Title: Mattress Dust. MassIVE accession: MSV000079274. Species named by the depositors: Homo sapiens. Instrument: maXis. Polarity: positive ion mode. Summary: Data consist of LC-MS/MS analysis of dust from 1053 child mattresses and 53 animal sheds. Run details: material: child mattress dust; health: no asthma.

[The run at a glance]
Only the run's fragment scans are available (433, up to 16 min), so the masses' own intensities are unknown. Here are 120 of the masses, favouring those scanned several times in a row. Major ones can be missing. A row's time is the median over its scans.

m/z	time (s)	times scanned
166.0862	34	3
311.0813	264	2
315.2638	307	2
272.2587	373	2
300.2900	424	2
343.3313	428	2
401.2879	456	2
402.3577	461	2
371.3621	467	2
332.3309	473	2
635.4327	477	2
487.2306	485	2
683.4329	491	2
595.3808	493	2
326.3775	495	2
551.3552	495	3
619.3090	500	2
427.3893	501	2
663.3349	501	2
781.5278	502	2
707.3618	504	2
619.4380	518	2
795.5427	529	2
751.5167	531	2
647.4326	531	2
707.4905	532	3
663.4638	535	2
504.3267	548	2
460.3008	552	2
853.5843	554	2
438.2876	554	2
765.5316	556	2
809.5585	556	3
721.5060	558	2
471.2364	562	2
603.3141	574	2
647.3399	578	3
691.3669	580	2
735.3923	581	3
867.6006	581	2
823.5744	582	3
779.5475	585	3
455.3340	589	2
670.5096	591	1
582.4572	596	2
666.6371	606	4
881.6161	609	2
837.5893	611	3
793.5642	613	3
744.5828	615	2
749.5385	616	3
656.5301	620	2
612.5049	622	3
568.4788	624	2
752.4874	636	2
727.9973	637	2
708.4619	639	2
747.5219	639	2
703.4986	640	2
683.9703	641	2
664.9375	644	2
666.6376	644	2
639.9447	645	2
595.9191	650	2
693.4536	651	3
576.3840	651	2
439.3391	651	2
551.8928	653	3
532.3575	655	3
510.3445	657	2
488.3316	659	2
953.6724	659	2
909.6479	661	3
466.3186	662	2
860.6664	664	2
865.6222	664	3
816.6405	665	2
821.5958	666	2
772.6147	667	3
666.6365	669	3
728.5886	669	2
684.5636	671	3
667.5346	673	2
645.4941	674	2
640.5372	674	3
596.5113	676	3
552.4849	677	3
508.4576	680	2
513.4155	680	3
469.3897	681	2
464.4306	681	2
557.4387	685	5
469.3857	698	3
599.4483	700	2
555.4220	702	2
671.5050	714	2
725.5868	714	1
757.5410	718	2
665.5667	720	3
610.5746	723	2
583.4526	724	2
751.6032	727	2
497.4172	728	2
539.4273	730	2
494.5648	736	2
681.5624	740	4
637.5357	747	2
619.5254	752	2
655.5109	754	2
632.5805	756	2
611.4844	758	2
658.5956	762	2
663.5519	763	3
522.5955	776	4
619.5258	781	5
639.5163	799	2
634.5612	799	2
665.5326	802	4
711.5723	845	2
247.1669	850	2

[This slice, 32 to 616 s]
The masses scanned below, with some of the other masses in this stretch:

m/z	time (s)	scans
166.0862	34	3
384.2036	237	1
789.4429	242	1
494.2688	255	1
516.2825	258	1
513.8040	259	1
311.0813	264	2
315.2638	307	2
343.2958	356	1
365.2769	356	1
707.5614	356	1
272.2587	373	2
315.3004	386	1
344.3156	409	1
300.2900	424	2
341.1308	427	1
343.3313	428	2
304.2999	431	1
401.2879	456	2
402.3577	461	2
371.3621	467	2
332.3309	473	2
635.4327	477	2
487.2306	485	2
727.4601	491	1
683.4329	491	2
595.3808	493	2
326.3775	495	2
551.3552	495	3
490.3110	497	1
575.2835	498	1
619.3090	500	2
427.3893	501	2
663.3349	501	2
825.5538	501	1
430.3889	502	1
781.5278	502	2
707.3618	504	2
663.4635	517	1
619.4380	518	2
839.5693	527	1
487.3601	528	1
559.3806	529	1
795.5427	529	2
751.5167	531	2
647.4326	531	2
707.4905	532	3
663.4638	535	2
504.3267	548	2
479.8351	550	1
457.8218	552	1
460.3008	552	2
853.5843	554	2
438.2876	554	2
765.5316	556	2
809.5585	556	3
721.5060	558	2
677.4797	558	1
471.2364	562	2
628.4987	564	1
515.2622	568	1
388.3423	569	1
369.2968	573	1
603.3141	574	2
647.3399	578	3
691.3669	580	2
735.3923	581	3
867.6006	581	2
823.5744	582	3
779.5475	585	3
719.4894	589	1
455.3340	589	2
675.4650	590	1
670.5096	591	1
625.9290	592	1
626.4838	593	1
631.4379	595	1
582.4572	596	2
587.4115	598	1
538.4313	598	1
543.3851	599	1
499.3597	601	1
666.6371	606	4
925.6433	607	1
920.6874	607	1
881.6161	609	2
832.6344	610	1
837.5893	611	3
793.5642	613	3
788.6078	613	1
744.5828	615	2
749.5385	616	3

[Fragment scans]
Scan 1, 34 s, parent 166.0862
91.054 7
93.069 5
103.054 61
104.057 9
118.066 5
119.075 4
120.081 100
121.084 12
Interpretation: [M+H]+ of Phenylalanine (C9H11NO2); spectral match. NC(Cc1ccccc1)C(=O)O. Belongs to Organic acids and derivatives / Carboxylic acids and derivatives.
Peaks:
91.054 C7H7+ benzyl/tropylium
93.069 C7H9+ from *Cc1ccccc1
103.054 C8H7+ loss of CH5NO2
118.066 C8H8N+ loss of CH4O2
120.081 C8H10N+ phenylalanine immonium

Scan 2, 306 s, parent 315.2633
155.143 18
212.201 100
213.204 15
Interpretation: [M+H]+ of C17H34N2O3; best candidate, uncertain: 2-[3-(decanoylamino)propyl-dimethylazaniumyl]acetate, CCCCCCCCCC(=O)NCCC[N+](C)(C)CC(=O)[O-]. Estimated probability 0.54.
Possible structures for C17H34N2O3 [M+H]+ (probability):
0.54 2-[3-(decanoylamino)propyl-dimethylazaniumyl]acetate, CCCCCCCCCC(=O)NCCC[N+](C)(C)CC(=O)[O-]
0.46 other
Peaks:
155.143 C10H19O+
212.201 C13H26NO+

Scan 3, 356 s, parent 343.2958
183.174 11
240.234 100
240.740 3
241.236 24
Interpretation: Composition C19H39N2O3+; not identified further. Estimated probability 1.00. Class: Carboxylic acids and derivatives.
Peaks:
183.174 C12H23O+
240.234 C15H30NO+

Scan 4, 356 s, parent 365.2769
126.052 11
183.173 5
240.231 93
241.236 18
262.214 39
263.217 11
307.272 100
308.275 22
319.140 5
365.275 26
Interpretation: [M+Na]+ of C19H38N2O3: Lauramidopropyl betaine, CCCCCCCCCCCC(=O)NCCC[N+](C)(C)CC(=O)[O-], or an isomer much like it. Estimated probability 0.97. Class: Carboxylic acids and derivatives.
Peaks:
126.052 C4H9NNaO2+
183.173 C12H23O+
240.231 C15H30NO+
365.275 precursor

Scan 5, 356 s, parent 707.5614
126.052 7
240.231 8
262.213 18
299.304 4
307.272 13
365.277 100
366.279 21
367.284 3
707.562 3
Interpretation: Appears at about the same time as scan 4, and together they fit one molecule, C19H38N2O3, as [M+Na]+ there and [2M+Na]+ here. So this ion is probably C38H76N4NaO6+.
Peaks:
240.231 C15H30NO+
299.304 C18H39N2O+
707.562 precursor

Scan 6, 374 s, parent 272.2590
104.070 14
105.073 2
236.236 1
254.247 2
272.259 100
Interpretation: Composition C16H34NO2+; not identified further. Estimated probability 0.99.
Possible structures for C16H33NO2 [M+H]+ (probability):
0.37 2-(Dodecyldimethylammonio)acetate, CCCCCCCCCCCC[N+](C)(C)CC(=O)[O-]
0.63 other
Peaks:
104.070 C4H10NO2+
236.236 C16H30N+ loss of 2 H2O
254.247 C16H32NO+ loss of H2O
272.259 precursor

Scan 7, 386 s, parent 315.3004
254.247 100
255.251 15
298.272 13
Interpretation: C18H39N2O2+; most likely C18H38N2O2 as [M+H]+. No structure assigned. Estimated probability 0.99.
Peaks:
254.247 C16H32NO+ loss of C2H7NO
298.272 C18H36NO2+ loss of NH3

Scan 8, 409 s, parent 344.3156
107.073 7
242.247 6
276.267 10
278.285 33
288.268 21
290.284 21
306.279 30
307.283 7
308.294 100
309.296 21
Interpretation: C20H42NO3+; most likely C20H41NO3 as [M+H]+. No structure assigned. Estimated probability 0.99.
Peaks:
242.247 C15H32NO+
276.267 C19H34N+
278.285 C19H36N+
290.284 C20H36N+ loss of 3 H2O
308.294 C20H38NO+ loss of 2 H2O

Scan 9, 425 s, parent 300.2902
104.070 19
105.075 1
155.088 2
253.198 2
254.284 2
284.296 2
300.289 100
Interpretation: Composition C18H38NO2+; not identified further. Estimated probability 0.96.
Peaks:
104.070 C4H10NO2+
254.284 C17H36N+ loss of CH2O2
300.289 precursor

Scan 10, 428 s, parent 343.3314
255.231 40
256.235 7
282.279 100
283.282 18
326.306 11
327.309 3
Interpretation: C20H43N2O2+; most likely C20H42N2O2 as [M+H]+. No structure assigned. Estimated probability 0.99.
Peaks:
255.231 C16H31O2+ loss of C4H12N2
282.279 C18H36NO+ loss of C2H7NO
326.306 C20H40NO2+ loss of NH3

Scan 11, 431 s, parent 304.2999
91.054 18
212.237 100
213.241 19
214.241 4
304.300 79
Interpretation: [M]+ of C21H38N: Benzododecinium, CCCCCCCCCCCC[N+](C)(C)Cc1ccccc1, or an isomer much like it. Estimated probability 0.97. Class: Benzene and substituted derivatives.
Peaks:
91.054 C7H7+
212.237 C14H30N+ loss of C7H8
304.300 precursor

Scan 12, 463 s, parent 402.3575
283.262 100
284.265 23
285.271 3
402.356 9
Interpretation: [M]+ of C23H48NO4; probably 2-hexadecanoyloxyethyl-bis(2-hydroxyethyl)-methylazanium, CCCCCCCCCCCCCCCC(=O)OCC[N+](C)(CCO)CCO or a near isomer. Estimated probability 0.70.
Peaks:
283.262 C18H35O2+
402.356 precursor

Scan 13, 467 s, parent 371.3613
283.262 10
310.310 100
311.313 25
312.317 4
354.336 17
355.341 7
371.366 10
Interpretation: C22H47N2O2+; most likely C22H46N2O2 as [M+H]+. No structure assigned. Estimated probability 0.99.
Peaks:
283.262 C18H35O2+ loss of C4H12N2
310.310 C20H40NO+ loss of C2H7NO
354.336 C22H44NO2+ loss of NH3
371.366 precursor

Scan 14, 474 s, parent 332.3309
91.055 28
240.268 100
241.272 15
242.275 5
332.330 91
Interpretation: [M]+ of C23H42N: Benzyl-dimethyl-tetradecylammonium, CCCCCCCCCCCCCC[N+](C)(C)Cc1ccccc1, or an isomer much like it. Estimated probability 0.97.
Peaks:
91.055 C7H7+
240.268 C16H34N+ loss of C7H8
332.330 precursor

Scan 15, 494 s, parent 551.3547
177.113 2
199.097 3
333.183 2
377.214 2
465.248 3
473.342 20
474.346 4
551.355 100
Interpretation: Tentative composition C29H52NaO8+.

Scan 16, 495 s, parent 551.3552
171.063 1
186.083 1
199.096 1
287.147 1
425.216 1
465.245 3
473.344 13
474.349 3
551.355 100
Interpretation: Tentative composition C29H52NaO8+.

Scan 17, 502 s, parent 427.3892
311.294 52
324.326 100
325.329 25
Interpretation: [M+H]+ of C25H50N2O3; a weak lead is carboxymethyl-dimethyl-[3-(octadecanoylamino)propyl]azanium, CCCCCCCCCCCCCCCCCC(=O)NCCC[N+](C)(C)CC(=O)[O-] or something close to it. Estimated probability 0.53.
Peaks:
311.294 C20H39O2+
324.326 C21H42NO+

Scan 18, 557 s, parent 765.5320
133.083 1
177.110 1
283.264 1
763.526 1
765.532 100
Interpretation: Composition C38H78NaO13+; not identified further. Another ion of the same compound would help confirm this.

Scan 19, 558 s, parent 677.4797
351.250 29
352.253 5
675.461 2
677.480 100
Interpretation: C34H70NaO11+; most likely C34H70O11 as [M+Na]+. No structure assigned. Another ion of the same compound would help confirm this. Estimated probability 0.90.

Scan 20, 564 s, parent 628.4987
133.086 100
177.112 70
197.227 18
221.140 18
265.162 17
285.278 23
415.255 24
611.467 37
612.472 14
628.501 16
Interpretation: C32H70NO10+; most likely C32H66O10 as [M+NH4]+. No structure assigned. Estimated probability 0.99. Class: Organooxygen compounds.
Possible structures for C32H66O10 [M+NH4]+ (probability):
0.49 CCCCCCCCCCCCCCOCCOCCOCCOCCOCCOCCOCCOCCOCCO
0.51 other
Peaks:
133.086 C6H13O3+
177.112 C8H17O4+
197.227 C14H29+
221.140 C10H21O5+
265.162 C12H25O6+
285.278 C18H37O2+
415.255 C18H39O10+
611.467 C32H67O10+ loss of NH3
628.501 precursor

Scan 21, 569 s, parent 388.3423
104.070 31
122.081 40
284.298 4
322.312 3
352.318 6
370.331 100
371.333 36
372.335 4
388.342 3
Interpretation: C22H46NO4+; most likely C22H45NO4 as [M+H]+. No structure assigned. Estimated probability 0.97.
Peaks:
104.070 C4H10NO2+
122.081 C4H12NO3+
352.318 C22H42NO2+ loss of 2 H2O
370.331 C22H44NO3+ loss of H2O
388.342 precursor

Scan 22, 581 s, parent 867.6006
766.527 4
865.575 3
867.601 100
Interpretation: [M+Na]+ of C43H88O15; a weak lead is CCCCCCCCCCCCCCCOCCOCCOCCOCCOCCOCCOCCOCCOCCOCCOCCOCCOCCOCCO or something close to it. This scan alone may not settle the call. Estimated probability 0.52.

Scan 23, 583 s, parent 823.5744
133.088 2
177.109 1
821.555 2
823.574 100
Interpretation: Tentative composition C41H84NaO14+. Another ion of the same compound would help confirm this.

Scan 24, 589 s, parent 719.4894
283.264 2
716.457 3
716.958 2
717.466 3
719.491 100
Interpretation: Tentative composition C36H72NaO12+. This scan alone may not settle the call.

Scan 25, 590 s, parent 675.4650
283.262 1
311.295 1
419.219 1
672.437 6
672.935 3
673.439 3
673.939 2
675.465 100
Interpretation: Tentative composition C34H68NaO11+.

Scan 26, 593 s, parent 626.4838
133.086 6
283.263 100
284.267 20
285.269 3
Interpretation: [M+NH4]+ of C32H64O10; probably CCCCCCCCCCCCCCCC(=O)OCCOCCOCCOCCOCCOCCOCCOCCO or a near isomer. Estimated probability 0.78. Class: Fatty Acyls.
Peaks:
133.086 C6H13O3+
283.263 C18H35O2+

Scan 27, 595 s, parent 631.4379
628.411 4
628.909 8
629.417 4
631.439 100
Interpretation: Appears at about the same time as scan 26, and together they fit one molecule, C32H64O10, as [M+NH4]+ there and [M+Na]+ here. So this ion is probably C32H64NaO10+.

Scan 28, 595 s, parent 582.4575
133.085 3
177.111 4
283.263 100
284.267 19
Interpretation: [M+NH4]+ of C30H60O9; probably CCCCCCCCCCCCCCCC(=O)OCCOCCOCCOCCOCCOCCOCCO or a near isomer. Estimated probability 0.74.
Peaks:
177.111 C8H17O4+
283.263 C18H35O2+

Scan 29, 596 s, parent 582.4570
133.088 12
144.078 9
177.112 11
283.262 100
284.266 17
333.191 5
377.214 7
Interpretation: [M+NH4]+ of C30H60O9; probably CCCCCCCCCCCCCCCC(=O)OCCOCCOCCOCCOCCOCCOCCO or a near isomer. Estimated probability 0.73. Class: Fatty Acyls.
Peaks:
177.112 C8H17O4+
283.262 C18H35O2+

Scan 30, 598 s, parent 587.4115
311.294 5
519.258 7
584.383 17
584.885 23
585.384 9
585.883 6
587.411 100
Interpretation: Appears at about the same time as scan 28, and the two masses fit one molecule, C30H60O9, as [M+NH4]+ there and [M+Na]+ here. So this ion is probably C30H60NaO9+.

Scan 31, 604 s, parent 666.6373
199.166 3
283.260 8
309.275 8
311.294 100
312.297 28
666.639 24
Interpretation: Tentative composition C42H84NO4+. Estimated probability 0.64.
Peaks:
283.260 C18H35O2+
311.294 C20H39O2+
666.639 precursor

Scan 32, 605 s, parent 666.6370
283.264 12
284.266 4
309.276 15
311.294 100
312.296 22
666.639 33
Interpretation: Tentative composition C42H84NO4+. Estimated probability 0.64.
Peaks:
283.264 C18H35O2+
309.276 C20H37O2+
311.294 C20H39O2+
666.639 precursor

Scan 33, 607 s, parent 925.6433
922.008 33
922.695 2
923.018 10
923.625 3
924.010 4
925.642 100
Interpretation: Tentative composition C46H94NaO16+. Another ion of the same compound would help confirm this.

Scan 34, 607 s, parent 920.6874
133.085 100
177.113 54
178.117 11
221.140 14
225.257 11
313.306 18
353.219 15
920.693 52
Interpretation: C46H98NO16+; most likely C46H94O16 as [M+NH4]+. No structure assigned. Estimated probability 0.80.
Possible structures for C46H94O16 [M+NH4]+ (probability):
0.22 CCCCCCCCCCCCCCCCOCCOCCOCCOCCOCCOCCOCCOCCOCCOCCOCCOCCOCCOCCOCCO
0.78 other
Peaks:
133.085 C6H13O3+
177.113 C8H17O4+
225.257 C16H33+
313.306 C20H41O2+
920.693 precursor

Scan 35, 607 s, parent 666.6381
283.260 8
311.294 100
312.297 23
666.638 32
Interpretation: Tentative composition C42H84NO4+. Estimated probability 0.64.
Peaks:
283.260 C18H35O2+
311.294 C20H39O2+
666.638 precursor

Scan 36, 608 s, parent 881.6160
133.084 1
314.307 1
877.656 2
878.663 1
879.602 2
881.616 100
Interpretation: Tentative composition C44H90NaO15+. Another ion of the same compound would help confirm this.

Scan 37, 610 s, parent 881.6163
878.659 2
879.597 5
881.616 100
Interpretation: Tentative composition C44H90NaO15+. Another ion of the same compound would help confirm this.

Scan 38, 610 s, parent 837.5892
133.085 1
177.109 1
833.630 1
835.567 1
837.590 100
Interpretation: Tentative composition C42H86NaO14+. Another ion of the same compound would help confirm this.

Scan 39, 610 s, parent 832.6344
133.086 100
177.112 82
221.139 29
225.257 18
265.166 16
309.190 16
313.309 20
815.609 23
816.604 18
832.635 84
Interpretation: C42H90NO14+; most likely C42H86O14 as [M+NH4]+. No structure assigned. Estimated probability 0.80.
Possible structures for C42H86O14 [M+NH4]+ (probability):
0.26 CCCCCCCCCCCCCCCCOCCOCCOCCOCCOCCOCCOCCOCCOCCOCCOCCOCCOCCO
0.74 other
Peaks:
133.086 C6H13O3+
177.112 C8H17O4+
221.139 C10H21O5+
225.257 C16H33+
265.166 C12H25O6+
309.190 C14H29O7+
313.309 C20H41O2+
815.609 C42H87O14+ loss of NH3
816.604 C41H86NO14+ loss of CH4
832.635 precursor

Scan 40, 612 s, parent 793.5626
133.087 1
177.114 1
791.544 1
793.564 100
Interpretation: Tentative composition C40H82NaO13+. Estimated probability 0.54.
Possible structures for C40H82O13 [M+Na]+ (probability):
0.36 CCCCCCCCCCCCCCCCOCCOCCOCCOCCOCCOCCOCCOCCOCCOCCOCCOCCO
0.64 other
Peaks:
133.087 C6H13O3+
177.114 C8H17O4+
793.564 precursor

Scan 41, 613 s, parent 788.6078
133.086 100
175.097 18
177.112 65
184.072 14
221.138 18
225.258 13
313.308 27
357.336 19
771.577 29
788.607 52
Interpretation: [M+NH4]+ of C40H82O13; a weak lead is CCCCCCCCCCCCCCCCOCCOCCOCCOCCOCCOCCOCCOCCOCCOCCOCCOCCO or something close to it. Estimated probability 0.51.
Possible structures for C40H82O13 [M+NH4]+ (probability):
0.35 CCCCCCCCCCCCCCCCOCCOCCOCCOCCOCCOCCOCCOCCOCCOCCOCCOCCO
0.03 CCCCCCCCCCCCC(CC)COCCOCCOCCOCCOCCOCCOCCOCCOCCOCCOCCOCCO
0.62 other
Peaks:
133.086 C6H13O3+
175.097 C8H15O4+
177.112 C8H17O4+
221.138 C10H21O5+
225.258 C16H33+
313.308 C20H41O2+
357.336 C22H45O3+
771.577 C40H83O13+ loss of NH3
788.607 precursor

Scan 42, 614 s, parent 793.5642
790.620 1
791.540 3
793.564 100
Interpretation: Appears at about the same time as scan 41, and the two masses fit one molecule, C40H82O13, as [M+NH4]+ there and [M+Na]+ here. So this ion is probably C40H82NaO13+.

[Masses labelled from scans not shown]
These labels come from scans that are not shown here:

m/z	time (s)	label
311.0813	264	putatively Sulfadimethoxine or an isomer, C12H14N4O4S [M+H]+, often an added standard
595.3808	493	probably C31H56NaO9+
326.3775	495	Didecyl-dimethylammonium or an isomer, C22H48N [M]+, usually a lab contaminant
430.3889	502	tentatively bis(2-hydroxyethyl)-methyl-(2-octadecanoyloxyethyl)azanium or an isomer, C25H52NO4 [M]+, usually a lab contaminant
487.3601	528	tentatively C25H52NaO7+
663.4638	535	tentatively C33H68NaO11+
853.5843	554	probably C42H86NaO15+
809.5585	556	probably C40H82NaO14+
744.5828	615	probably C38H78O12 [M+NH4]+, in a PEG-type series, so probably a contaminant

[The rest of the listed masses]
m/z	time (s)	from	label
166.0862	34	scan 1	putatively Phenylalanine, C9H11NO2 [M+H]+
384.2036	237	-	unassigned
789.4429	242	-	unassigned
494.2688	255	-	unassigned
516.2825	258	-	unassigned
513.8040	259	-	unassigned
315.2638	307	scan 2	tentatively 2-[3-(decanoylamino)propyl-dimethylazaniumyl]acetate, C17H34N2O3 [M+H]+, usually a lab contaminant
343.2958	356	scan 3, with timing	probably [M+H]+ of the molecule that gives 365.2769 (Lauramidopropyl betaine or an isomer), usually a lab contaminant
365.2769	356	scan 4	Lauramidopropyl betaine or an isomer, C19H38N2O3 [M+Na]+, usually a lab contaminant
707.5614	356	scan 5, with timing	probably [2M+Na]+ of the molecule that gives 365.2769 (Lauramidopropyl betaine or an isomer), usually a lab contaminant
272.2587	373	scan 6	C16H34NO2+
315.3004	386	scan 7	probably C18H38N2O2 [M+H]+
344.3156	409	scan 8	probably C20H41NO3 [M+H]+
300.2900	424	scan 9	C18H38NO2+
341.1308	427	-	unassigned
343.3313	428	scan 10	probably C20H42N2O2 [M+H]+
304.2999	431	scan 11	Benzododecinium or an isomer, C21H38N [M]+, usually a lab contaminant
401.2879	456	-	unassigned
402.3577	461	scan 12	likely 2-hexadecanoyloxyethyl-bis(2-hydroxyethyl)-methylazanium or an isomer, C23H48NO4 [M]+, usually a lab contaminant
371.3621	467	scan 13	probably C22H46N2O2 [M+H]+
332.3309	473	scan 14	Benzyl-dimethyl-tetradecylammonium or an isomer, C23H42N [M]+, usually a lab contaminant
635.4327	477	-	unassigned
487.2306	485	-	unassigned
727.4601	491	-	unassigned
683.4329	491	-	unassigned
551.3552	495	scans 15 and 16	tentatively C29H52NaO8+
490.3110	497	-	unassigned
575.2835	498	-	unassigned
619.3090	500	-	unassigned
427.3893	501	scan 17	tentatively carboxymethyl-dimethyl-[3-(octadecanoylamino)propyl]azanium or an isomer, C25H50N2O3 [M+H]+, usually a lab contaminant
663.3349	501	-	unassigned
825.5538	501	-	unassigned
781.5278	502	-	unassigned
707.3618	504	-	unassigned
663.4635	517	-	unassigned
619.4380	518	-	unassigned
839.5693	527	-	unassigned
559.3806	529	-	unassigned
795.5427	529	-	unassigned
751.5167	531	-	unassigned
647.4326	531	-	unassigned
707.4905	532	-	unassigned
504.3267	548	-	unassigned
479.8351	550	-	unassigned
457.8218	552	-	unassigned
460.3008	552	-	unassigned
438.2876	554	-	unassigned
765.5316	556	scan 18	probably C38H78NaO13+
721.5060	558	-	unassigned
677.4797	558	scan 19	probably C34H70O11 [M+Na]+
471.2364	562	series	probably a PEG-type polymer or detergent, one of a series 44.026 Da apart in neutral mass
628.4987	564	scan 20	probably C32H66O10 [M+NH4]+
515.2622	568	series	probably a PEG-type polymer or detergent, one of a series 44.026 Da apart in neutral mass
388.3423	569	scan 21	probably C22H45NO4 [M+H]+
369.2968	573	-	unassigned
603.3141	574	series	probably a PEG-type polymer or detergent, one of a series 44.026 Da apart in neutral mass
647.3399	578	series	probably a PEG-type polymer or detergent, one of a series 44.026 Da apart in neutral mass
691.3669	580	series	probably a PEG-type polymer or detergent, one of a series 44.026 Da apart in neutral mass
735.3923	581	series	probably a PEG-type polymer or detergent, one of a series 44.026 Da apart in neutral mass
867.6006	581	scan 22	tentatively CCCCCCCCCCCCCCCOCCOCCOCCOCCOCCOCCOCCOCCOCCOCCOCCOCCOCCOCCO or an isomer, C43H88O15 [M+Na]+, usually a lab contaminant
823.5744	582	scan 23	tentatively C41H84NaO14+
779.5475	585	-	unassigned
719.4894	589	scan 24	tentatively C36H72NaO12+, in a PEG-type series, so probably a contaminant
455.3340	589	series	probably a PEG-type polymer or detergent, one of a series 44.026 Da apart in neutral mass
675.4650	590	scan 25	tentatively C34H68NaO11+, in a PEG-type series, so probably a contaminant
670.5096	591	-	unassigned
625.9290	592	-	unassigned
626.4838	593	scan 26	likely CCCCCCCCCCCCCCCC(=O)OCCOCCOCCOCCOCCOCCOCCOCCO or an isomer, C32H64O10 [M+NH4]+, usually a lab contaminant
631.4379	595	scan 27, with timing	probably [M+Na]+ of the molecule that gives 626.4838 (C32H64O10), usually a lab contaminant
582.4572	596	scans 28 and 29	likely CCCCCCCCCCCCCCCC(=O)OCCOCCOCCOCCOCCOCCOCCO or an isomer, C30H60O9 [M+NH4]+, usually a lab contaminant
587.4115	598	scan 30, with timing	probably [M+Na]+ of the molecule that gives 582.4572 (likely CCCCCCCCCCCCCCCC(=O)OCCOCCOCCOCCOCCOCCOCCO or an isomer), usually a lab contaminant
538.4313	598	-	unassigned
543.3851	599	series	probably a PEG-type polymer or detergent, one of a series 44.026 Da apart in neutral mass
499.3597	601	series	probably a PEG-type polymer or detergent, one of a series 44.026 Da apart in neutral mass
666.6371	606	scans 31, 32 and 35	tentatively C42H84NO4+
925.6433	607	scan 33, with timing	probably [M+Na]+ of the molecule that gives 920.6874 (C46H94O16)
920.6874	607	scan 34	probably C46H94O16 [M+NH4]+
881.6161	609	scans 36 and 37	tentatively C44H90NaO15+
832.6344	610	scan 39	probably C42H86O14 [M+NH4]+, in a PEG-type series, so probably a contaminant
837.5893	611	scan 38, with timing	probably [M+Na]+ of the molecule that gives 832.6344 (C42H86O14), in a PEG-type series, so probably a contaminant
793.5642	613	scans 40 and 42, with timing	probably [M+Na]+ of the molecule that gives 788.6078 (C40H82O13), usually a lab contaminant
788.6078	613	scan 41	tentatively CCCCCCCCCCCCCCCCOCCOCCOCCOCCOCCOCCOCCOCCOCCOCCOCCOCCO or an isomer, C40H82O13 [M+NH4]+, usually a lab contaminant
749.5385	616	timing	probably [M+Na]+ of the molecule that gives 744.5828 (C38H78O12), in a PEG-type series, so probably a contaminant

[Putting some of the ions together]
- At 356 s, 3 masses probably come from one molecule, Lauramidopropyl betaine or an isomer (C19H38N2O3), usually a lab contaminant: 365.2769 [M+Na]+, 343.2958 [M+H]+ and 707.5614 [2M+Na]+.
- At 593 s, 2 masses probably come from one molecule, likely CCCCCCCCCCCCCCCC(=O)OCCOCCOCCOCCOCCOCCOCCOCCO or an isomer (C32H64O10), usually a lab contaminant: 626.4838 [M+NH4]+ and 631.4379 [M+Na]+.
- At 596 s, 2 masses probably come from one molecule, likely CCCCCCCCCCCCCCCC(=O)OCCOCCOCCOCCOCCOCCOCCO or an isomer (C30H60O9), usually a lab contaminant: 582.4572 [M+NH4]+ and 587.4115 [M+Na]+.
- At 607 s, 2 masses probably come from one molecule, C46H94O16: 920.6874 [M+NH4]+ and 925.6433 [M+Na]+.
- At 610 s, 2 masses probably come from one molecule, C42H86O14, in a PEG-type series, so probably a contaminant: 832.6344 [M+NH4]+ and 837.5893 [M+Na]+.
- At 613 s, 2 masses probably come from one molecule, tentatively CCCCCCCCCCCCCCCCOCCOCCOCCOCCOCCOCCOCCOCCOCCOCCOCCOCCO or an isomer (C40H82O13), usually a lab contaminant: 788.6078 [M+NH4]+ and 793.5642 [M+Na]+.
- At 615 s, 2 masses probably come from one molecule, C38H78O12, in a PEG-type series, so probably a contaminant: 744.5828 [M+NH4]+ and 749.5385 [M+Na]+.